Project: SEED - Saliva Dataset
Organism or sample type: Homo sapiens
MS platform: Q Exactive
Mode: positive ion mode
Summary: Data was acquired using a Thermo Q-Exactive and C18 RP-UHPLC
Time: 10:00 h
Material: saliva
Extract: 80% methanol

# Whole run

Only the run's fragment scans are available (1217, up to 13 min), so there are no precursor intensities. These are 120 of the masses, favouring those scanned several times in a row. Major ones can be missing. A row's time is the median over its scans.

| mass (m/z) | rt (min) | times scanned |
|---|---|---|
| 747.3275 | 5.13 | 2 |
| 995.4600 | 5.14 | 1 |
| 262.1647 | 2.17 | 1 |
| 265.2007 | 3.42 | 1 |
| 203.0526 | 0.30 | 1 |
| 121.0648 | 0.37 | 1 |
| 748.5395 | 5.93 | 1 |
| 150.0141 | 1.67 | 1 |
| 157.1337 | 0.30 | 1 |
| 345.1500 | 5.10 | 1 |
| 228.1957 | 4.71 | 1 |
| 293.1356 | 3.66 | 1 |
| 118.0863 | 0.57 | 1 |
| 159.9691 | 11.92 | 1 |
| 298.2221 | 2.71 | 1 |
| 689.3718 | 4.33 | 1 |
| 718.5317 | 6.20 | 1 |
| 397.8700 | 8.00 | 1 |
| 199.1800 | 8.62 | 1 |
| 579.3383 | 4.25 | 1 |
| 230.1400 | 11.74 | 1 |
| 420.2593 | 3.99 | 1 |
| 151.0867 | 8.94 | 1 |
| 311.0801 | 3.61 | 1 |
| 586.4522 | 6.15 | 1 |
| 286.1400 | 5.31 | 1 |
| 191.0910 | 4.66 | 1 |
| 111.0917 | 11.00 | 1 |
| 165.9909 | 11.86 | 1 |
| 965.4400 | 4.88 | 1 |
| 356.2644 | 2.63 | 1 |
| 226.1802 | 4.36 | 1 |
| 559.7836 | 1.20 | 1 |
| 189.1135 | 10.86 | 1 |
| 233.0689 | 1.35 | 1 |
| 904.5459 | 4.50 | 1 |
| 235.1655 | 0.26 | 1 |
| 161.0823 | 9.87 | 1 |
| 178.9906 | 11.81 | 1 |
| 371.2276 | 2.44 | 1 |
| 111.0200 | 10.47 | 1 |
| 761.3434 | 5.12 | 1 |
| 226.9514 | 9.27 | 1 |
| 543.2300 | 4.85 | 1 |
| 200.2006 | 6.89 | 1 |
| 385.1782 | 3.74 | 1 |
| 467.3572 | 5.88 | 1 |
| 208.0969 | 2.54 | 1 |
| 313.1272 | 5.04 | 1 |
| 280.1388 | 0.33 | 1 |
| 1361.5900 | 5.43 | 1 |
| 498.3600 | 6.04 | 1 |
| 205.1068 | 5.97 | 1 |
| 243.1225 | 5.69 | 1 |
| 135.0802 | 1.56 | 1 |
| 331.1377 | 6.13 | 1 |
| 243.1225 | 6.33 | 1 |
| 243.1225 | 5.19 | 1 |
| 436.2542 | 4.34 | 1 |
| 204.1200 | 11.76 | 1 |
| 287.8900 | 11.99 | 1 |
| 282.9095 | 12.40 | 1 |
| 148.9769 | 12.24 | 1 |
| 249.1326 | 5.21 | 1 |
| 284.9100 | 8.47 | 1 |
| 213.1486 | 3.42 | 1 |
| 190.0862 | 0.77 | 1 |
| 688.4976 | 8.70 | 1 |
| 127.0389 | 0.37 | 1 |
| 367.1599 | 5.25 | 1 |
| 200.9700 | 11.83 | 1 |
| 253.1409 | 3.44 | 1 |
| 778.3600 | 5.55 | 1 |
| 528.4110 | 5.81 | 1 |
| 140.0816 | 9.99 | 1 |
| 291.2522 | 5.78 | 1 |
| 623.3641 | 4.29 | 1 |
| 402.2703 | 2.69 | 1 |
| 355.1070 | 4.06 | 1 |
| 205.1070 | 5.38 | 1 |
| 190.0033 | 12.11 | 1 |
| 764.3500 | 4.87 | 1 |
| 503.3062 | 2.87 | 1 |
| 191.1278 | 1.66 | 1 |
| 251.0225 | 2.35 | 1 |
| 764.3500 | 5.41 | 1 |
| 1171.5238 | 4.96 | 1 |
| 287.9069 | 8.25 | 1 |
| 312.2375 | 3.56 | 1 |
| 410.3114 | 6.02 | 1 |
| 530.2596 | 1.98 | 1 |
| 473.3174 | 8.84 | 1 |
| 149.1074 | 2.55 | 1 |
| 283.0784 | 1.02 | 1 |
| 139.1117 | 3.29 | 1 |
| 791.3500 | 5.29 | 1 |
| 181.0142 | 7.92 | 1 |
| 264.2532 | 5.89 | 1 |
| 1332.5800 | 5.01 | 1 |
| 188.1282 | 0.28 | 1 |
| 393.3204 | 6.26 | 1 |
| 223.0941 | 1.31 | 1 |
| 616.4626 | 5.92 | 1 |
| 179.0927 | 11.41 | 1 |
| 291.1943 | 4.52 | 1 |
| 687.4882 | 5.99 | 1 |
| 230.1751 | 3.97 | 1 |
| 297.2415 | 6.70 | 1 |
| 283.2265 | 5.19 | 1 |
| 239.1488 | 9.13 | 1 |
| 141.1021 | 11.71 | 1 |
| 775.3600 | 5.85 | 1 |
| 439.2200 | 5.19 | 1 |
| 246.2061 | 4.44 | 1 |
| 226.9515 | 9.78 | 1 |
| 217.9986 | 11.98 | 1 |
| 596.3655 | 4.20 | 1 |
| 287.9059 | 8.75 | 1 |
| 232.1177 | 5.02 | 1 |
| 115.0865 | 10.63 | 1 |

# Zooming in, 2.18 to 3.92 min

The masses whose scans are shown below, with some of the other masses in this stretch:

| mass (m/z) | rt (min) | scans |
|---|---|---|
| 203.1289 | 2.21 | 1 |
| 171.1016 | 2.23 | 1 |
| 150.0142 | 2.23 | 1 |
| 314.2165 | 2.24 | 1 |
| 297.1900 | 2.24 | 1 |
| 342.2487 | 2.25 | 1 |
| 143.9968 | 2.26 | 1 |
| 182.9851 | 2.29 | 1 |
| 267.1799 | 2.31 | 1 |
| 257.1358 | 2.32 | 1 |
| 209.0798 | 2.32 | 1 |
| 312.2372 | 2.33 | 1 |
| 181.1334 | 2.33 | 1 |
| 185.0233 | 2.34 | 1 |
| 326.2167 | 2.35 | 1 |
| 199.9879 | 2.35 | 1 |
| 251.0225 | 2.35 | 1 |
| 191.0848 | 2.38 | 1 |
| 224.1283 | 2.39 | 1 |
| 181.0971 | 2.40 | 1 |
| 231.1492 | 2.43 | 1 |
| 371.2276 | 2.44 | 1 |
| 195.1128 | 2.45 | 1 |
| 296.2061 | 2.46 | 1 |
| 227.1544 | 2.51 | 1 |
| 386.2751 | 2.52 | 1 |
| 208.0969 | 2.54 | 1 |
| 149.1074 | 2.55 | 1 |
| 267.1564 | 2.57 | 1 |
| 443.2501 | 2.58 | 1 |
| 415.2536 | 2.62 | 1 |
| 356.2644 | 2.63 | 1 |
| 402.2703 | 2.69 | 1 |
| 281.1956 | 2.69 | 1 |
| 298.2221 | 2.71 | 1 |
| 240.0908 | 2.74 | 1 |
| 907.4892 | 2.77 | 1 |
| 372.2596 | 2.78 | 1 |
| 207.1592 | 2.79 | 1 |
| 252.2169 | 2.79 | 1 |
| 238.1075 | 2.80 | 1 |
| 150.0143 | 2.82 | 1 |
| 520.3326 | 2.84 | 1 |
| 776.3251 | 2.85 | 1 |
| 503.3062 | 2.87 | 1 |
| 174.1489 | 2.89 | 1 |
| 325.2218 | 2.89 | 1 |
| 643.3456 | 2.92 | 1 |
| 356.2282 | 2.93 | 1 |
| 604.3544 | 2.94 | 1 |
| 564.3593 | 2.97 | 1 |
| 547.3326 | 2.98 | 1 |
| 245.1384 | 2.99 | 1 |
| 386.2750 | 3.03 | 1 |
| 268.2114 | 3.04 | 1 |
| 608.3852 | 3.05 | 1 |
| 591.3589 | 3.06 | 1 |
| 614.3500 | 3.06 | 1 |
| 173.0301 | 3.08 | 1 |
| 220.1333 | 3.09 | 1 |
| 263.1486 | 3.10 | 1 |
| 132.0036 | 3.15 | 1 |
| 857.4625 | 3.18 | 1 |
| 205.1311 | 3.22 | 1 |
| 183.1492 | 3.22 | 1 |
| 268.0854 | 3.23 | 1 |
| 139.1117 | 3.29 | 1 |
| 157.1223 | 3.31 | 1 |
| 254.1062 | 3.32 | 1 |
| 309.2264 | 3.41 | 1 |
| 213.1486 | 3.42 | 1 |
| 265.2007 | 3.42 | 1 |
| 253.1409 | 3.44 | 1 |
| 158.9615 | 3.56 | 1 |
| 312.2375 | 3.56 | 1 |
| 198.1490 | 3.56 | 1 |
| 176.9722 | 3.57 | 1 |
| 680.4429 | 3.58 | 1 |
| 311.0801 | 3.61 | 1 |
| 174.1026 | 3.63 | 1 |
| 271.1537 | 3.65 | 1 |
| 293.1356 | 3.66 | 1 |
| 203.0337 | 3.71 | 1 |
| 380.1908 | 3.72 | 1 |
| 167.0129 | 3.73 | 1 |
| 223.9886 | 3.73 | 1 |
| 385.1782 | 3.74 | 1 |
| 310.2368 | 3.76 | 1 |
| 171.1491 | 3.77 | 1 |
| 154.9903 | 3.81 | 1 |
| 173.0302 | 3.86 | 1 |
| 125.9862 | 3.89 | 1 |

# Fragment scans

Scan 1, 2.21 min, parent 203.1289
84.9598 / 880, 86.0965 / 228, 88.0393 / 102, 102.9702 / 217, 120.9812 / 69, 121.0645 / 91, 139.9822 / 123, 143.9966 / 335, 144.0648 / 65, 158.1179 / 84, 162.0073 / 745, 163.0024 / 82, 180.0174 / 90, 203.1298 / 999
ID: No confident match or formula.

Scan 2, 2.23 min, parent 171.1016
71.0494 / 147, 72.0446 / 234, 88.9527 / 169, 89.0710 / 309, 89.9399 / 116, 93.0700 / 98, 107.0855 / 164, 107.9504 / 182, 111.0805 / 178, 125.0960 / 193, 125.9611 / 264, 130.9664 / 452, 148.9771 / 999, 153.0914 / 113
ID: C9H15O3+; most likely C9H14O3 as [M+H]+. No structure assigned. Some main peaks are unassigned, so the spectrum may be mixed.

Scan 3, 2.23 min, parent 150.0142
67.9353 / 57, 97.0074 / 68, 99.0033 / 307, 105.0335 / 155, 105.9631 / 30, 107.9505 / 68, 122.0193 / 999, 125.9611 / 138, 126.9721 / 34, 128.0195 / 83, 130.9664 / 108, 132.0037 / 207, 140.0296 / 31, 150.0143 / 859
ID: Losses from the precursor: H2O to 132.0037, CO to 122.0193.

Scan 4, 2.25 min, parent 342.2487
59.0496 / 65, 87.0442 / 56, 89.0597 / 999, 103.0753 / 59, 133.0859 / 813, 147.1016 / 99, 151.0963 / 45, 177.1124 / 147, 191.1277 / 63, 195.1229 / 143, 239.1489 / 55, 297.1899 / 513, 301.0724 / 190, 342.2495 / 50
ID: C15H36NO7+; most likely C15H32O7 as [M+NH4]+. No structure assigned. This scan alone may not settle the call.
Fragment ions:
  342.2495 precursor
  297.1899 C13H29O7+ (C2H7N lost)
  239.1489 C10H23O6+
  195.1229 C8H19O5+
  177.1124 C8H17O4+
  151.0963 C6H15O4+
  147.1016 C7H15O3+
  133.0859 C6H13O3+
  103.0753 C5H11O2+
  89.0597 C4H9O2+
  87.0442 C4H7O2+
  59.0496 C3H7O+

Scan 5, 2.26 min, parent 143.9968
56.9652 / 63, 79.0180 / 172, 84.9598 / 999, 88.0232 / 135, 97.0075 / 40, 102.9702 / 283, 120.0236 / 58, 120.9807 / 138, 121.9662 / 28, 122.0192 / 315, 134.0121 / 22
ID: Reads as inorganic or metal-containing ion. This scan alone may not settle the call.

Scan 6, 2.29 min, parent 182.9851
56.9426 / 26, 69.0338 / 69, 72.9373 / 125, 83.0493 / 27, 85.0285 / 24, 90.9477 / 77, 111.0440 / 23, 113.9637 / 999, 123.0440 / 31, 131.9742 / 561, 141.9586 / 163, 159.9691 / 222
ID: Reads as inorganic or metal-containing ion.

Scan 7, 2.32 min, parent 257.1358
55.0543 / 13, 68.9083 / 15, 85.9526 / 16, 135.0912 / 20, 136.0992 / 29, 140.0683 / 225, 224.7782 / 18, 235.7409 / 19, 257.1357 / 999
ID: Ion formula C11H22NaO5+; adduct and structure open. This ion alone may not settle the call.

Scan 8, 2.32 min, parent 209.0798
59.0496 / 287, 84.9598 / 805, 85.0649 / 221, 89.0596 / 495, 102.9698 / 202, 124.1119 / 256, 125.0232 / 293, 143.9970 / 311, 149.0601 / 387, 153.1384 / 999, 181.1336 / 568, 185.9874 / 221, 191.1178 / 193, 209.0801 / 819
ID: Ion formula C11H13O4+; adduct and structure open. This scan alone may not settle the call. Some main peaks are unassigned, so the spectrum may be mixed.

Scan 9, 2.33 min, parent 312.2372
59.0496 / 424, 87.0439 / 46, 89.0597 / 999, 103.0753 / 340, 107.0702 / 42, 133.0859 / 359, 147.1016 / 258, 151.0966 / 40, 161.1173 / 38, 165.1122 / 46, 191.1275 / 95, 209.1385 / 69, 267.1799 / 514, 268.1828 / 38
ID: Ion formula probably C14H34NO6+. This scan alone may not settle the call.
Fragment ions:
  267.1799 C12H27O6+ (C2H7N lost)
  209.1385 C9H21O5+
  165.1122 C7H17O4+
  151.0966 C6H15O4+
  147.1016 C7H15O3+
  133.0859 C6H13O3+
  107.0702 C4H11O3+
  103.0753 C5H11O2+
  89.0597 C4H9O2+
  87.0439 C4H7O2+
  59.0496 C3H7O+

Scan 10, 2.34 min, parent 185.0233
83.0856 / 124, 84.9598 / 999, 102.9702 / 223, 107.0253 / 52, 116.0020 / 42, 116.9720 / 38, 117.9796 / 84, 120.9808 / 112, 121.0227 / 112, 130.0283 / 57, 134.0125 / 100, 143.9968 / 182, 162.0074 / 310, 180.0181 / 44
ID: Reads as calcium adduct ion (CaC5H9N2O3+).

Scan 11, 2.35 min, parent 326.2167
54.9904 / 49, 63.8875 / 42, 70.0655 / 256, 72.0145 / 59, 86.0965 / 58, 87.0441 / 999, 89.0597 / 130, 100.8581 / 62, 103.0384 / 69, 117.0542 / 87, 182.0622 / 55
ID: Ion formula C14H32NO7+; adduct and structure open. This scan alone may not settle the call.
Fragment ions:
  117.0542 C5H9O3+
  103.0384 C4H7O3+
  89.0597 C4H9O2+
  87.0441 C4H7O2+

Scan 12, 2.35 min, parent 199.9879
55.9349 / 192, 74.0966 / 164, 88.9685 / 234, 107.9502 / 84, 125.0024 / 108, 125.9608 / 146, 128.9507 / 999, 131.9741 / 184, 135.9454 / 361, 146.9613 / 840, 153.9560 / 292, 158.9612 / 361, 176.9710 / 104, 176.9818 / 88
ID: Reads as inorganic or metal-containing ion.

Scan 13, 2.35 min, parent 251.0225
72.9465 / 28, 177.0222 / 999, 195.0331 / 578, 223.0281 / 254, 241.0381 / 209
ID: Reads as calcium adduct ion (CaC10H11O5+).

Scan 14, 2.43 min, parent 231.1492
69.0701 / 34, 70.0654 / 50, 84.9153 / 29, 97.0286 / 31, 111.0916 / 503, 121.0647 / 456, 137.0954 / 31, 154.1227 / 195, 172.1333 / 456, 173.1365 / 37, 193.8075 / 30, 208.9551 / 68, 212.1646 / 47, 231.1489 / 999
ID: C14H19N2O+; most likely C14H18N2O as [M+H]+. No structure assigned.
Fragment ions:
  231.1489 precursor
  154.1227 C9H16NO+ (C5H3N lost)
  137.0954 C9H13O+ (C5H6N2 lost)
  121.0647 C8H9O+
  111.0916 C6H11N2+
  70.0654 C4H8N+
  69.0701 C5H9+

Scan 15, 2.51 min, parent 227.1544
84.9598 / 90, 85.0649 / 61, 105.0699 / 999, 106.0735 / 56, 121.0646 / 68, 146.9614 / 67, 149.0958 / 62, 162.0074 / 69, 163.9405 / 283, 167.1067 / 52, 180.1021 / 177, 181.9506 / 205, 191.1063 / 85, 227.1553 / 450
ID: Ion formula probably C15H19N2+.
Fragment ions:
  227.1553 precursor
  105.0699 C8H9+

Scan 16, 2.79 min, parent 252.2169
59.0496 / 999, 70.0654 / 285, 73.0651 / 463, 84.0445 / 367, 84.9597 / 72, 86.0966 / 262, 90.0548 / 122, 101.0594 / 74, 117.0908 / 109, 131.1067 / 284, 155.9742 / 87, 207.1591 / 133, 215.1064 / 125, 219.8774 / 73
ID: Losses from the precursor: C2H7N to 207.1591.

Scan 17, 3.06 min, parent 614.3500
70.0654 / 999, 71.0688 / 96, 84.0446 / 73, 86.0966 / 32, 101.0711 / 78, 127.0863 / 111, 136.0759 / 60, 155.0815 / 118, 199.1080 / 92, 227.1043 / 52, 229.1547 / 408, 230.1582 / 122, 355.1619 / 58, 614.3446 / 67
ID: Low-mass fragments fit 155.0815 C7H11N2O2+, 136.0759 C8H10NO+, 127.0863 C6H11N2O+, 101.0711 C4H9N2O+, 84.0446 C4H6NO+, 70.0654 C4H8N+.

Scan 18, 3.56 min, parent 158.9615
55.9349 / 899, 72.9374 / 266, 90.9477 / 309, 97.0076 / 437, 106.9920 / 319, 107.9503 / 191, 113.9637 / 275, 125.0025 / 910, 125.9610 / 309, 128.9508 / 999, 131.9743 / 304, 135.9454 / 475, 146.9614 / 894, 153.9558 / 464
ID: Reads as salt cluster ion.

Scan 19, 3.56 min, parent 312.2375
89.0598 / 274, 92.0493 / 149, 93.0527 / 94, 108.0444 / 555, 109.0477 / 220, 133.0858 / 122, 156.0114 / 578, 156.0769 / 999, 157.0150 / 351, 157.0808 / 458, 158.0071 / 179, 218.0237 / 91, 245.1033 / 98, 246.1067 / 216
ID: Ion formula C14H34NO6+; adduct and structure open. This scan alone may not settle the call.

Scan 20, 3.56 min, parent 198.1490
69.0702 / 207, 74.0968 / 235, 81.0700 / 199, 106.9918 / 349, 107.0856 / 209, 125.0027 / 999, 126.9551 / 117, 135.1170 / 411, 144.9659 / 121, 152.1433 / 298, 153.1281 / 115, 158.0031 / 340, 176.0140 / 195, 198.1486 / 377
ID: Ion formula probably C11H20NO2+.

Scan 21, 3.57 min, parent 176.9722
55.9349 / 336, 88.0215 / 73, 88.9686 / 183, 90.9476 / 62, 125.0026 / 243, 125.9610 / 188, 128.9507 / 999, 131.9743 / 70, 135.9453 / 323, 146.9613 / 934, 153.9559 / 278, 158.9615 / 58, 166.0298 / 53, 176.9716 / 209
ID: Reads as inorganic or metal-containing ion.

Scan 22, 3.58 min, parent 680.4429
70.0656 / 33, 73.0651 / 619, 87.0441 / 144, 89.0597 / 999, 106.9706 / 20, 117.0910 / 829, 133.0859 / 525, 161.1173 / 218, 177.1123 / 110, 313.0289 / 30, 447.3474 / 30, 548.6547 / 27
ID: [M+NH4]+ of C30H62O15; best candidate, uncertain: CCOCCOCCOCCOCCOCCOCCOCCOCCOCCOCCOCCOCCOCCOCCO.
Ranked candidates for C30H62O15 [M+NH4]+:
  CCOCCOCCOCCOCCOCCOCCOCCOCCOCCOCCOCCOCCOCCOCCO: 0.67
  not listed: 0.33
Fragment ions:
  177.1123 C8H17O4+
  161.1173 C8H17O3+
  133.0859 C6H13O3+
  117.0910 C6H13O2+
  89.0597 C4H9O2+
  87.0441 C4H7O2+
  73.0651 C4H9O+

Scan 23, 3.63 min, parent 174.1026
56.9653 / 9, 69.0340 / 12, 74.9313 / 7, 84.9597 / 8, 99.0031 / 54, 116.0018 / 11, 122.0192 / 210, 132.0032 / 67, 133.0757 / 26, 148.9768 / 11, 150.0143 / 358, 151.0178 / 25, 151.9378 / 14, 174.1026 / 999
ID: Ion formula probably C10H12N3+. This scan alone may not settle the call.

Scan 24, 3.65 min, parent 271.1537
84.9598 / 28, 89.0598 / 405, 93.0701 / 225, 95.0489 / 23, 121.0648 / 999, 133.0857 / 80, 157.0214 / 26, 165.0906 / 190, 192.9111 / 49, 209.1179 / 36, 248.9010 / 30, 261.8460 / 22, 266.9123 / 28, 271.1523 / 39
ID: Likely 2-[2-[2-(2-phenoxyethoxy)ethoxy]ethoxy]ethanol, OCCOCCOCCOCCOc1ccccc1 (C14H22O5, [M+H]+). Class: Phenol ethers.
Ranked candidates for C14H22O5 [M+H]+:
  2-[2-[2-(2-phenoxyethoxy)ethoxy]ethoxy]ethanol, OCCOCCOCCOCCOc1ccccc1: 0.76
  not listed: 0.24
Fragment ions:
  271.1523 precursor
  165.0906 C10H13O2+ from *CCOCCOc1ccccc1
  133.0857 C6H13O3+ from *CCOCCOCCO
  121.0648 C8H9O+ from *CCOc1ccccc1
  93.0701 C7H9+
  89.0598 C4H9O2+ from *CCOCCO

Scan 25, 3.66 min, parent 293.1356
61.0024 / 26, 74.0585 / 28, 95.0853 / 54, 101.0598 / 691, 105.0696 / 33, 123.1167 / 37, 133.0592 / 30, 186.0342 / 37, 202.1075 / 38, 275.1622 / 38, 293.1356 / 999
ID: Appears at about the same time as scan 24, and together they fit one molecule, C14H22O5, as [M+H]+ there and [M+Na]+ here. [M+Na]+ of C14H22O5; best candidate, uncertain: 2-[2-[2-(2-phenoxyethoxy)ethoxy]ethoxy]ethanol, OCCOCCOCCOCCOc1ccccc1. Class: Phenol ethers. This ion alone may not settle the call.
Fragment ions:
  293.1356 precursor
  123.1167 C9H15+
  105.0696 C8H9+
  101.0598 C5H9O2+
  95.0853 C7H11+

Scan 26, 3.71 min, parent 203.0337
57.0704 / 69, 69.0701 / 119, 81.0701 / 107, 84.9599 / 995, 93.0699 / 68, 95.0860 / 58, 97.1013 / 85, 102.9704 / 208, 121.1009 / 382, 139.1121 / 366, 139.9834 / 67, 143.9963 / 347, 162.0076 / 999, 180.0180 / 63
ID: Reads as calcium adduct ion (CaC5H11N2O4+).

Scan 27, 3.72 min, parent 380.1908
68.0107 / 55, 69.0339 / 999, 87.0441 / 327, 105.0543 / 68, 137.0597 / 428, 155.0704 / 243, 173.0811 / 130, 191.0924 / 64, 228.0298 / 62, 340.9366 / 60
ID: Likely CC(O)CC(=O)OC(C)CC(=O)OC(C)CC(=O)OC(C)CC(=O)O (C16H26O9, [M+NH4]+). Class: Carboxylic acids and derivatives.
Ranked candidates for C16H26O9 [M+NH4]+:
  CC(O)CC(=O)OC(C)CC(=O)OC(C)CC(=O)OC(C)CC(=O)O: 0.76
  not listed: 0.24
Fragment ions:
  191.0924 C8H15O5+
  173.0811 C8H13O4+
  155.0704 C8H11O3+
  137.0597 C8H9O2+
  105.0543 C4H9O3+
  87.0441 C4H7O2+
  69.0339 C4H5O+

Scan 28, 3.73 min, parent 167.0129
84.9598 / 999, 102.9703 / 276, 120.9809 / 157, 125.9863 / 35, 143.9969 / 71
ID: Reads as inorganic or metal-containing ion.

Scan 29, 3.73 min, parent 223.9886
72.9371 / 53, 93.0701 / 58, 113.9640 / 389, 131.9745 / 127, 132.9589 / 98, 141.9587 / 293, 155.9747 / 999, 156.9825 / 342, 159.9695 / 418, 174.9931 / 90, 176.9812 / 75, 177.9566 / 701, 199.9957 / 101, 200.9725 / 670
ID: Reads as inorganic or metal-containing ion.

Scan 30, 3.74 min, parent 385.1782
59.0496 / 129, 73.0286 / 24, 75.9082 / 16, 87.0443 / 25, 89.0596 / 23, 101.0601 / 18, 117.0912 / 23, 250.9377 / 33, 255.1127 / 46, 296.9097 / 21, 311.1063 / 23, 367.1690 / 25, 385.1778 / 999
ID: Losses from the precursor: H2O to 367.1690. Low-mass fragments fit 117.0912 C6H13O2+, 101.0601 C5H9O2+, 89.0596 C4H9O2+, 87.0443 C4H7O2+, 73.0286 C3H5O2+, 59.0496 C3H7O+. Candidate ion formulas, none certain: C18H29N2O5S+, score 0.25.

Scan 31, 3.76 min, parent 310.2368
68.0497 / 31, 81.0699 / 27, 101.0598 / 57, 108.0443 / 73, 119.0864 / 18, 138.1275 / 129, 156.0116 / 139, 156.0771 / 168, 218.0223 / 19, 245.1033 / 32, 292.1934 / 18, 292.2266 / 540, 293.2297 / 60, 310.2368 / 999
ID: Ion formula C18H32NO3+; adduct and structure open. This scan alone may not settle the call.
Fragment ions:
  310.2368 precursor
  292.2266 C18H30NO2+ (H2O lost)
  138.1275 C9H16N+
  108.0443 C6H6NO+
  101.0598 C5H9O2+
  81.0699 C6H9+
  68.0497 C4H6N+

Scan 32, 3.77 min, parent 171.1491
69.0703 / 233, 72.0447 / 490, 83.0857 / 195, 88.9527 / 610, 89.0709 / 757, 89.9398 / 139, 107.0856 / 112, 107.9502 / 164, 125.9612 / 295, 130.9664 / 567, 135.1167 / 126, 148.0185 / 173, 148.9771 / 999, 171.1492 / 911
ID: Ion formula probably C9H19N2O+. Some main peaks are unassigned, so the spectrum may be mixed.

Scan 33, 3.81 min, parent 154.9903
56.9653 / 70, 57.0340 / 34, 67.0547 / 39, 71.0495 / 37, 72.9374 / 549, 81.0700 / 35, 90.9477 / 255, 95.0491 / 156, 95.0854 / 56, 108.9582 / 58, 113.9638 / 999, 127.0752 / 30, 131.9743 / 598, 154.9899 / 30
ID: Reads as inorganic or metal-containing ion.

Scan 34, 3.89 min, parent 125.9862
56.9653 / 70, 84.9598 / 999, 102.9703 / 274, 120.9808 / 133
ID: Reads as calcium adduct ion (CaC3H4NO2+).

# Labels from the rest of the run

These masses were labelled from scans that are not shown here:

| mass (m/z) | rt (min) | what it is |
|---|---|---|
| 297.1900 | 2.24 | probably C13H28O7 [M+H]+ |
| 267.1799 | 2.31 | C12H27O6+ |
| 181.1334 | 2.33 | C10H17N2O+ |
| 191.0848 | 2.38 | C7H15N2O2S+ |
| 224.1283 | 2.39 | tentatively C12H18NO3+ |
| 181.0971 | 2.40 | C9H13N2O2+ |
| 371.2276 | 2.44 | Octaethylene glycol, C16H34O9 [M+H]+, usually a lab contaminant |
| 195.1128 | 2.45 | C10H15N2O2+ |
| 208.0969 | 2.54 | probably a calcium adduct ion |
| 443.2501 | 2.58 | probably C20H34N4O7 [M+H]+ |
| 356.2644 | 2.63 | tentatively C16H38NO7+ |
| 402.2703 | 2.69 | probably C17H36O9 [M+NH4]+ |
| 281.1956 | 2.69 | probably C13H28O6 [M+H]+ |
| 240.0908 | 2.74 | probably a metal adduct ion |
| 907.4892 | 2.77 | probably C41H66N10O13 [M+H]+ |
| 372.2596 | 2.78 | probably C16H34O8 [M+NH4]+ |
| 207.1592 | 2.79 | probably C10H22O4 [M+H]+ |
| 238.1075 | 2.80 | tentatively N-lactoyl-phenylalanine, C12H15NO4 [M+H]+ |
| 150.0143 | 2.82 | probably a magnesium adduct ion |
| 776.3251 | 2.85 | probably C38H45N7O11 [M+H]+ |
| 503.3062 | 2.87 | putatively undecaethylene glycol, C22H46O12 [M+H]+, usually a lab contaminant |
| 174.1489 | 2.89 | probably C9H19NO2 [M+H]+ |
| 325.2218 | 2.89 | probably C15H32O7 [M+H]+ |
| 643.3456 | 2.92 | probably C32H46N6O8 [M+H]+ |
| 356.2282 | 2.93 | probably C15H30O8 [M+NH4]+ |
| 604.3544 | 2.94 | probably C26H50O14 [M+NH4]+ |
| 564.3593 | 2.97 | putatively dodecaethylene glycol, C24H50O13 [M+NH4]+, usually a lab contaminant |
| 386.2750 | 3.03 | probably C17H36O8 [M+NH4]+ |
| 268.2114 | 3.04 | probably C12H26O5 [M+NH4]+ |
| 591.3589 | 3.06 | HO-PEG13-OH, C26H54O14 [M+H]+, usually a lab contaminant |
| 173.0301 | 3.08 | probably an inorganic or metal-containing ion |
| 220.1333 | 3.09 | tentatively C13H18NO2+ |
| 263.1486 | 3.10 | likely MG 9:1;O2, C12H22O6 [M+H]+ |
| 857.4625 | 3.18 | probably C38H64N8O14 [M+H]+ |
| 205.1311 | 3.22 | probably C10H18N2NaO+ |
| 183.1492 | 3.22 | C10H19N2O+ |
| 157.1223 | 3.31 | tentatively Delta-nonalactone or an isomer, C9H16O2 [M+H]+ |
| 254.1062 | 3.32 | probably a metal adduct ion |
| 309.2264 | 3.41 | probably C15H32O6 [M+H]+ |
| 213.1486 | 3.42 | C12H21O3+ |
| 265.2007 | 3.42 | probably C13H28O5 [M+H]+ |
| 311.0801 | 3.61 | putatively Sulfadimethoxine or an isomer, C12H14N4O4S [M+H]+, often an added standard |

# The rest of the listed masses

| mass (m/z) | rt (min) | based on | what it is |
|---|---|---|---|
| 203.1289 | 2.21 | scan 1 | unknown |
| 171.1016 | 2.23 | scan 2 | probably C9H14O3 [M+H]+ (the spectrum may be mixed) |
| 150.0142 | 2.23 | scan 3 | unknown |
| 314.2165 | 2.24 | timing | probably [M+NH4]+ of the molecule that gives 297.1900 (C13H28O7) |
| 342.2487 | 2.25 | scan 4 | probably C15H32O7 [M+NH4]+ |
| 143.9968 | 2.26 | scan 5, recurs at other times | probably an inorganic or metal-containing ion (perhaps background, or a peak's tail) |
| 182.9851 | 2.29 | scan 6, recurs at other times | probably an inorganic or metal-containing ion (perhaps background, or a peak's tail) |
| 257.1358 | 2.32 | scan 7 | probably C11H22NaO5+ |
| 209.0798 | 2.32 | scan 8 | probably C11H13O4+ (the spectrum may be mixed) |
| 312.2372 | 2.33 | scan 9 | tentatively C14H34NO6+ |
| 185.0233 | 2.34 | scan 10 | probably a calcium adduct ion |
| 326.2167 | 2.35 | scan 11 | probably C14H32NO7+ |
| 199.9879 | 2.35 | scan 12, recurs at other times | probably an inorganic or metal-containing ion (perhaps background, or a peak's tail) |
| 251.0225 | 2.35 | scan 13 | probably a calcium adduct ion |
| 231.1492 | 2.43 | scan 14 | probably C14H18N2O [M+H]+ |
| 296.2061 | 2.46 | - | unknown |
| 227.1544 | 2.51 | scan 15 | tentatively C15H19N2+ |
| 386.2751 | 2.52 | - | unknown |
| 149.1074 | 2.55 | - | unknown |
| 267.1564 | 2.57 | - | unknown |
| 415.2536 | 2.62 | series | likely an ethoxylated polymer, in a series with steps of C2H4O |
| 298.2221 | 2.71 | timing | probably [M+NH4]+ of the molecule that gives 281.1956 (C13H28O6) |
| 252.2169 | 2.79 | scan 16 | unknown |
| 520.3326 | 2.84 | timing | probably [M+NH4]+ of the molecule that gives 503.3062 (putatively undecaethylene glycol), usually a lab contaminant |
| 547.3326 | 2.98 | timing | probably [M+H]+ of the molecule that gives 564.3593 (putatively dodecaethylene glycol), usually a lab contaminant |
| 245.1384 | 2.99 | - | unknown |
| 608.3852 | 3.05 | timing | probably [M+NH4]+ of the molecule that gives 591.3589 (HO-PEG13-OH), usually a lab contaminant |
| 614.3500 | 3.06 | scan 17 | unknown |
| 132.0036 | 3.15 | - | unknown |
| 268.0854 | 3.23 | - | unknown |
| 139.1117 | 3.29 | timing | probably [M+H-H2O]+ of the molecule that gives 157.1223 (tentatively Delta-nonalactone or an isomer) |
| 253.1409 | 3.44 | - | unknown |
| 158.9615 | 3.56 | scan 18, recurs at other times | probably a salt cluster ion (perhaps background, or a peak's tail) |
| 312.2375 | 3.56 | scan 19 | probably C14H34NO6+ |
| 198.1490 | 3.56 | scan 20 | tentatively C11H20NO2+ |
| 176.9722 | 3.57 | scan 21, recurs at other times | probably an inorganic or metal-containing ion (perhaps background, or a peak's tail) |
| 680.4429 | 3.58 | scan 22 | tentatively CCOCCOCCOCCOCCOCCOCCOCCOCCOCCOCCOCCOCCOCCOCCO, C30H62O15 [M+NH4]+, usually a lab contaminant |
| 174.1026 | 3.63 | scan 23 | tentatively C10H12N3+ |
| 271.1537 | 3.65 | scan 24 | likely 2-[2-[2-(2-phenoxyethoxy)ethoxy]ethoxy]ethanol, C14H22O5 [M+H]+, usually a lab contaminant |
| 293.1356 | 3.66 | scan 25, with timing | probably [M+Na]+ of the molecule that gives 271.1537 (C14H22O5), usually a lab contaminant |
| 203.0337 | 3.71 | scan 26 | probably a calcium adduct ion |
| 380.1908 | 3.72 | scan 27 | likely CC(O)CC(=O)OC(C)CC(=O)OC(C)CC(=O)OC(C)CC(=O)O, C16H26O9 [M+NH4]+ |
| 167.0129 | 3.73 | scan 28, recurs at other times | probably an inorganic or metal-containing ion (perhaps background, or a peak's tail) |
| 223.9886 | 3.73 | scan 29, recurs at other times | probably an inorganic or metal-containing ion (perhaps background, or a peak's tail) |
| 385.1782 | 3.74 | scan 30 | unknown |
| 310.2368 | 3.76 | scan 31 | probably C18H32NO3+ |
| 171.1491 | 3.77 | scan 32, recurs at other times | tentatively C9H19N2O+ (the spectrum may be mixed) (perhaps background, or a peak's tail) |
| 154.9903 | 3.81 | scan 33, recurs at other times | probably an inorganic or metal-containing ion (perhaps background, or a peak's tail) |
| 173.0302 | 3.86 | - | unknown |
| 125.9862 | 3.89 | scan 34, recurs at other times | probably a calcium adduct ion (perhaps background, or a peak's tail) |

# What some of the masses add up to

- At 2.24 min, 2 masses probably come from one molecule, C13H28O7: 297.1900 [M+H]+ and 314.2165 [M+NH4]+.
- At 2.69 min, 2 masses probably come from one molecule, C13H28O6: 281.1956 [M+H]+ and 298.2221 [M+NH4]+.
- At 2.87 min, 2 masses probably come from one molecule, putatively undecaethylene glycol (C22H46O12), usually a lab contaminant: 503.3062 [M+H]+ and 520.3326 [M+NH4]+.
- At 2.97 min, 2 masses probably come from one molecule, putatively dodecaethylene glycol (C24H50O13), usually a lab contaminant: 564.3593 [M+NH4]+ and 547.3326 [M+H]+.
- At 3.06 min, 2 masses probably come from one molecule, HO-PEG13-OH (C26H54O14), usually a lab contaminant: 591.3589 [M+H]+ and 608.3852 [M+NH4]+.
- At 3.31 min, 2 masses probably come from one molecule, tentatively Delta-nonalactone or an isomer (C9H16O2): 157.1223 [M+H]+ and 139.1117 [M+H-H2O]+.
- At 3.65 min, 2 masses probably come from one molecule, likely 2-[2-[2-(2-phenoxyethoxy)ethoxy]ethoxy]ethanol (C14H22O5), usually a lab contaminant: 271.1537 [M+H]+ and 293.1356 [M+Na]+.